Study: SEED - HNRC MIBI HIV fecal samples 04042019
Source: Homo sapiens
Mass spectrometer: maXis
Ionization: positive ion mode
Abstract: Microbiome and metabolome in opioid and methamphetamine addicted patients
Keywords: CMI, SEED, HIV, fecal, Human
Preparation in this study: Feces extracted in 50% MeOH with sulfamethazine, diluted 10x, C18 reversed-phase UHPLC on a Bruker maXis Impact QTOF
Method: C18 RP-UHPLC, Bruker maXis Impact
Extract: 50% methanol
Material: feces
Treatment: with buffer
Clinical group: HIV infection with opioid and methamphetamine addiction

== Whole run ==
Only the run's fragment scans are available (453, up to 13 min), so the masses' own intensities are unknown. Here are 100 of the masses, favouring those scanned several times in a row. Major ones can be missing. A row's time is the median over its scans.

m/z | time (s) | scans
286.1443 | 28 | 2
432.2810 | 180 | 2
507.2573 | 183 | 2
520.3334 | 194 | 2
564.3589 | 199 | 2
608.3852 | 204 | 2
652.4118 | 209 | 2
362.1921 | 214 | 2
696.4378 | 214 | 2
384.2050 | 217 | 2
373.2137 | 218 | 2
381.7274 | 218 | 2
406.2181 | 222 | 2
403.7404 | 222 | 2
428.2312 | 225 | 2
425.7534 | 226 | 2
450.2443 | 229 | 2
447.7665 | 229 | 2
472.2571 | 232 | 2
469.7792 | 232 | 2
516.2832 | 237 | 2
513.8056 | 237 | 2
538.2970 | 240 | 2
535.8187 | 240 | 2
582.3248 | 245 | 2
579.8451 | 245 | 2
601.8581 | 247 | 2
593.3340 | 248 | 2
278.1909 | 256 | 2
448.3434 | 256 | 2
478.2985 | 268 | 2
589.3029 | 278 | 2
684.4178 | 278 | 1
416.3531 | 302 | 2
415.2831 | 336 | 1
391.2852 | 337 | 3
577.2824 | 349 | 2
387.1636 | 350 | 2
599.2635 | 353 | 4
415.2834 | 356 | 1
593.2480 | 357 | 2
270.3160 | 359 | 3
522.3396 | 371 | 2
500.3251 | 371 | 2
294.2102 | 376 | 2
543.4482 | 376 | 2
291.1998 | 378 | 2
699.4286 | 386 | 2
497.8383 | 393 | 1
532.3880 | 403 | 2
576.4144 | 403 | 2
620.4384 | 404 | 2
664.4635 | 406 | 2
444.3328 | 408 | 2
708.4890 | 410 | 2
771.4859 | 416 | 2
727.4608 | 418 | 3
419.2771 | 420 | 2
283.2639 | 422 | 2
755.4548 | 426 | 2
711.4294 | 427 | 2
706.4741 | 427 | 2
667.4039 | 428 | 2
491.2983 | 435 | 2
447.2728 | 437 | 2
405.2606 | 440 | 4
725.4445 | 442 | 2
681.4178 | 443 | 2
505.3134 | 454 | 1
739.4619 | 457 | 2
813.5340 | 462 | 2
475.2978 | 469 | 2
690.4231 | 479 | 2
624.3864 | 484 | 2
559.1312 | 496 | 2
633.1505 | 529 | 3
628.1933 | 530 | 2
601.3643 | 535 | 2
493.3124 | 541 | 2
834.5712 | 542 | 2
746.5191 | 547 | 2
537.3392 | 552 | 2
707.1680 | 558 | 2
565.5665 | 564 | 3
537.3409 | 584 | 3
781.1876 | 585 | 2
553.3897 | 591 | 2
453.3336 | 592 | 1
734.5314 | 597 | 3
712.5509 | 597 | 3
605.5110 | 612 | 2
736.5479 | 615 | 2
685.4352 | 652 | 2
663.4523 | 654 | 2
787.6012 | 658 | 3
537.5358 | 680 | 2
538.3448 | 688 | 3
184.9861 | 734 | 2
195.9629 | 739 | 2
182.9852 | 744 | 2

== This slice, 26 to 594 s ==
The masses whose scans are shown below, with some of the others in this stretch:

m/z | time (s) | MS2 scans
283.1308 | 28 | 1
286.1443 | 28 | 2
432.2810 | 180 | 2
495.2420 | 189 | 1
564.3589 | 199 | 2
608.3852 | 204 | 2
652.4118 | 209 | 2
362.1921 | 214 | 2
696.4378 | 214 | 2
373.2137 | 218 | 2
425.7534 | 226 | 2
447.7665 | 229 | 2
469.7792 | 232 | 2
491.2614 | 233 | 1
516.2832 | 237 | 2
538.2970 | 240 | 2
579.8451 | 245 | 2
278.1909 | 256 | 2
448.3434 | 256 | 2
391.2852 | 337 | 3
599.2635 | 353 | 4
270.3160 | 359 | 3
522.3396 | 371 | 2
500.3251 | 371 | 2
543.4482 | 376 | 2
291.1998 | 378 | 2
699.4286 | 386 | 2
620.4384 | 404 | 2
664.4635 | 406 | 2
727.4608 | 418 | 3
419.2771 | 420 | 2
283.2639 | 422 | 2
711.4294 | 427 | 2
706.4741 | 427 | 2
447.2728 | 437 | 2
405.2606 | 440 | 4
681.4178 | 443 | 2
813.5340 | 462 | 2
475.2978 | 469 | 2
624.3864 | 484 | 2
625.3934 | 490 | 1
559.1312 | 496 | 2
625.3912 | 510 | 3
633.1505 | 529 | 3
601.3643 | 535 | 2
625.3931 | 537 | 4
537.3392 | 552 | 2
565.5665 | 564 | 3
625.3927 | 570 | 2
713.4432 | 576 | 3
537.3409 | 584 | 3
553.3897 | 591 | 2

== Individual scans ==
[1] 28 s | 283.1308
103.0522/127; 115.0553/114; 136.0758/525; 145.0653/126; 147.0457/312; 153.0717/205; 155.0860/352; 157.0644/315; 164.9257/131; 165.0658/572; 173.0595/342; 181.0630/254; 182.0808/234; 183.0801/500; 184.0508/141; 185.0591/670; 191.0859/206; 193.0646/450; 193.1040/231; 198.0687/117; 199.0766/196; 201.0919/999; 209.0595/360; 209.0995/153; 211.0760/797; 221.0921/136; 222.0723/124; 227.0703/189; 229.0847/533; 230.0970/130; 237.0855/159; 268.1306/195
Small ions: 155.0860 C12H11+, 136.0758 C8H10NO+. Often a marker: 136.0758 (tyrosine immonium); isomers are possible.

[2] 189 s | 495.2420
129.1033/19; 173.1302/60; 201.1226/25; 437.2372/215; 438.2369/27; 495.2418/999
Best ion formula, uncertain: C20H40NaO12+.

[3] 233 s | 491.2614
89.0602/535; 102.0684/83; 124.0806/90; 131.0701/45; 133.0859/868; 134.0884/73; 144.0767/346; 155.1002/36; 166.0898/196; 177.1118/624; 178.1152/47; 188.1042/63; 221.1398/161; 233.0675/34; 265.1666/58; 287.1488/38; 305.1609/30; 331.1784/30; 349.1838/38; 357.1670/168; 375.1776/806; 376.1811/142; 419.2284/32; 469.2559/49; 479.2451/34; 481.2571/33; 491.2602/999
Best ion formula, uncertain: C25H40NaO8+.
Annotated peaks:
- 89.0602 C4H9O2+
- 131.0701 C6H11O3+
- 177.1118 C8H17O4+
- 287.1488 C14H23O6+
- 349.1838 C14H30NaO8+
- 357.1670 C19H26NaO5+
- 375.1776 C19H28NaO6+
- 491.2602 C25H40NaO8+ (precursor)

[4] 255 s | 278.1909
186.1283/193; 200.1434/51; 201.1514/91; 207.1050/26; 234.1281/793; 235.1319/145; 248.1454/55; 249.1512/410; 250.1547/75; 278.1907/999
Formula candidates: C20H24N+, score 0.96. The first would be C20H23N as [M+H]+. Assuming C20H24N+: fragment formulas: 234.1281 C17H16N+, 200.1434 C14H18N+, 186.1283 C13H16N+.

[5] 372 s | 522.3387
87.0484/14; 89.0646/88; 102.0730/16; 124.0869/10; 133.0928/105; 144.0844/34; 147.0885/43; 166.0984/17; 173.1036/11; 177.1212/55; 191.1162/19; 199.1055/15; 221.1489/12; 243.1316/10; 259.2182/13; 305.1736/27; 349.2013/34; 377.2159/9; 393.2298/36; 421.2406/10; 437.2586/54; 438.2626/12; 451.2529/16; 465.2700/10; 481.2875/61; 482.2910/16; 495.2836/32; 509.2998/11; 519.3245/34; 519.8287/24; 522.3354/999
Small ions: 173.1036 C6H13N4O2+, 124.0869 C6H10N3+.

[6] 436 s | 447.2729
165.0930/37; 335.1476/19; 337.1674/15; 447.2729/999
Composition C24H40NaO6+; not identified further. A better scan would help confirm this.

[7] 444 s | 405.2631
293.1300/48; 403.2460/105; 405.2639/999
Best ion formula, uncertain: C22H38NaO5+. A better scan would help confirm this.

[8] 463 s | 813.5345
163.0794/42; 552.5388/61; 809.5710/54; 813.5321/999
Best ion formula, uncertain: C42H78NaO13+. Another ion of the same compound would help confirm this.

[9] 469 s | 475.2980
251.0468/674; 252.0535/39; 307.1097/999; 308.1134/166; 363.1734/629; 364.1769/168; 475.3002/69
Ion C28H44O4P+, likely [M+H]+ of C28H43O4P; structure open. Class: Organic phosphoric acids and derivatives.
Annotated peaks:
- 251.0468 C12H12O4P+
- 307.1097 C16H20O4P+
- 363.1734 C20H28O4P+
- 475.3002 C28H44O4P+ (precursor)

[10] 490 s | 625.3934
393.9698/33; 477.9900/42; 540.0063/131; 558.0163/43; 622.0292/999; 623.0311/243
Best ion formula, uncertain: C34H57O10+. This spectrum alone may not be enough to confirm it. Much of the strong signal is not assigned to this ion.

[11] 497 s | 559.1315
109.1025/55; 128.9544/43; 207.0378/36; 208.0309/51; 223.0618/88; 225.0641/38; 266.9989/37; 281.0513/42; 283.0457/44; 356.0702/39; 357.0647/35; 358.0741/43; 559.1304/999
Reads as siloxane background ion. A better scan would help confirm this.

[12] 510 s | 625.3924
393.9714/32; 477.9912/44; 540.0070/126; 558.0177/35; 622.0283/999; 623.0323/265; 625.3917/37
Best ion formula, uncertain: C34H57O10+. This spectrum alone may not be enough to confirm it. Much of the strong signal is not assigned to this ion.

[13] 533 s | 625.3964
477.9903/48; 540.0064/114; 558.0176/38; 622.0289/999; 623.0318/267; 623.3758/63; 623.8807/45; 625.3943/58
Best ion formula, uncertain: C34H57O10+. This spectrum alone may not be enough to confirm it. Much of the strong signal is not assigned to this ion.

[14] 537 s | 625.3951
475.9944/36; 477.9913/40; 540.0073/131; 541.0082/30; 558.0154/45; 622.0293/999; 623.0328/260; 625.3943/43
Best ion formula, uncertain: C34H57O10+. This spectrum alone may not be enough to confirm it. Much of the strong signal is not assigned to this ion.

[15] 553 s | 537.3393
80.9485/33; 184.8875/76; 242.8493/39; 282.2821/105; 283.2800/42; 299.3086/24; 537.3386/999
Best ion formula, uncertain: C28H50NaO8+. Another ion of the same compound would help confirm this.

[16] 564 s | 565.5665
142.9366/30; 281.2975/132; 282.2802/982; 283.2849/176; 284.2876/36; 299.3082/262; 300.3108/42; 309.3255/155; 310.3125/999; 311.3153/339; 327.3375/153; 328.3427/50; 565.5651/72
Best ion formula, uncertain: C36H73N2O2+. This spectrum alone may not be enough to confirm it.

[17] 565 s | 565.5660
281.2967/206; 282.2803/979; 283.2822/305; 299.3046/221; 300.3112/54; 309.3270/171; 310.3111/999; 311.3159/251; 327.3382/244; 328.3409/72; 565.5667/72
[M+H]+ of C36H72N2O2; probably N-[2-(hexadecanoylamino)ethyl]octadecanamide, CCCCCCCCCCCCCCCCCC(=O)NCCNC(=O)CCCCCCCCCCCCCCC or a near isomer. Class: Fatty Acyls.
Annotated peaks:
- 281.2967 C18H37N2+
- 282.2803 C18H36NO+
- 309.3270 C20H41N2+
- 310.3111 C20H40NO+
- 327.3382 C20H43N2O+
- 565.5667 C36H73N2O2+ (precursor)

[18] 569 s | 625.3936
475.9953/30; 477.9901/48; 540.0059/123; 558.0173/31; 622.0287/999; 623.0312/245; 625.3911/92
Best ion formula, uncertain: C32H58NaO10+. Another ion of the same compound would help confirm this. Much of the strong signal is not assigned to this ion.

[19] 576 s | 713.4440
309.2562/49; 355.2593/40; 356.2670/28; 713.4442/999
Best ion formula, uncertain: C36H66NaO12+. Another ion of the same compound would help confirm this.

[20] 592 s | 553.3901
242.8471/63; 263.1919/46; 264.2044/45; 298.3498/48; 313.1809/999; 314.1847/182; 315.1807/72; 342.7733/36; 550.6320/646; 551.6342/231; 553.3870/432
Best ion formula, uncertain: C30H58NaO5S+. A better scan would help confirm this.

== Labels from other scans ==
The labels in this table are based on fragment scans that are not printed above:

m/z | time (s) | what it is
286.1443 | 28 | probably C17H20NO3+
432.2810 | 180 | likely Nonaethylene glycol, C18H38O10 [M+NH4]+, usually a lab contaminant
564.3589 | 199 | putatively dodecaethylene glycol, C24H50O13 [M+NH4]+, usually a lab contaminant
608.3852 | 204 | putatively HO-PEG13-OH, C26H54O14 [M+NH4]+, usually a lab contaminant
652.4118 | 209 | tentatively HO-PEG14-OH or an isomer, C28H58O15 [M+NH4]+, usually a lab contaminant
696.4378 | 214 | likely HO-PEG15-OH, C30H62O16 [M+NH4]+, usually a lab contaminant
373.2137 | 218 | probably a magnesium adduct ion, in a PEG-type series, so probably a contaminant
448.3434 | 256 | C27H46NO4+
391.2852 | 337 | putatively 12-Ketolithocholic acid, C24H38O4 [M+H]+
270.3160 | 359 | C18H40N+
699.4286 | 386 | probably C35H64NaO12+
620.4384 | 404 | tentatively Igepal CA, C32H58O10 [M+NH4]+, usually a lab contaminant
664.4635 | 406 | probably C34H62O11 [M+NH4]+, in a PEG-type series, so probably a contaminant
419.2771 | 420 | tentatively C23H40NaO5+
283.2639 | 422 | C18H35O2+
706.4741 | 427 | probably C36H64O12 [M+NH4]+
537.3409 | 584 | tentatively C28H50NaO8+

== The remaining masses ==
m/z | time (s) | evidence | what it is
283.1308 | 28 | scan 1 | unknown
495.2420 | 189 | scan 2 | tentatively C20H40NaO12+
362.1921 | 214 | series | likely a PEG-type polymer or detergent, in a series with steps of C2H4O
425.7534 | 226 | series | likely a PEG-type polymer or detergent, in a series with steps of C2H4O
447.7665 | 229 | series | likely a PEG-type polymer or detergent, in a series with steps of C2H4O
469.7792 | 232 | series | likely a PEG-type polymer or detergent, in a series with steps of C2H4O
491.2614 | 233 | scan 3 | tentatively C25H40NaO8+
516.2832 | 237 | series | likely a PEG-type polymer or detergent, in a series with steps of C2H4O
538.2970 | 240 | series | likely a PEG-type polymer or detergent, in a series with steps of C2H4O
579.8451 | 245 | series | likely a PEG-type polymer or detergent, in a series with steps of C2H4O
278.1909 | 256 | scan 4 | unknown
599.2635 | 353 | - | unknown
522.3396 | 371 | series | likely a PEG-type polymer or detergent, in a series with steps of C2H4O
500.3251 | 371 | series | likely a PEG-type polymer or detergent, in a series with steps of C2H4O
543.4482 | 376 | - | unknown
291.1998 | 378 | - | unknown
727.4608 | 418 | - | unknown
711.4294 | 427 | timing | probably [M+Na]+ of the molecule that gives 706.4741 (C36H64O12)
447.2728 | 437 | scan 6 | probably C24H40NaO6+
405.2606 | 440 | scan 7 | tentatively C22H38NaO5+
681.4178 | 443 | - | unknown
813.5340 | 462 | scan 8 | tentatively C42H78NaO13+
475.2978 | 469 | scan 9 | probably C28H43O4P [M+H]+
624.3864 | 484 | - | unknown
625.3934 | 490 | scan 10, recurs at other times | tentatively C34H57O10+ (the spectrum may be mixed) (perhaps background, or a peak's tail)
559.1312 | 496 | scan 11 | probably a siloxane background ion
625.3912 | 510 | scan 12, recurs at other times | tentatively C34H57O10+ (the spectrum may be mixed) (perhaps background, or a peak's tail)
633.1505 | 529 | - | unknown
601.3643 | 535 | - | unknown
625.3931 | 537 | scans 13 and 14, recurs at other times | tentatively C34H57O10+ (the spectrum may be mixed) (perhaps background, or a peak's tail)
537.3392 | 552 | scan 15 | tentatively C28H50NaO8+
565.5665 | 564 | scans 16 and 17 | likely N-[2-(hexadecanoylamino)ethyl]octadecanamide or an isomer, C36H72N2O2 [M+H]+, usually a lab contaminant
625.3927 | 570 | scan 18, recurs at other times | tentatively C32H58NaO10+ (the spectrum may be mixed) (perhaps background, or a peak's tail)
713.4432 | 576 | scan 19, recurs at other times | tentatively C36H66NaO12+ (perhaps background, or a peak's tail)
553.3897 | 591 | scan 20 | tentatively C30H58NaO5S+

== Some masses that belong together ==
- At 427 s, 2 masses probably come from one molecule, C36H64O12: 706.4741 [M+NH4]+ and 711.4294 [M+Na]+.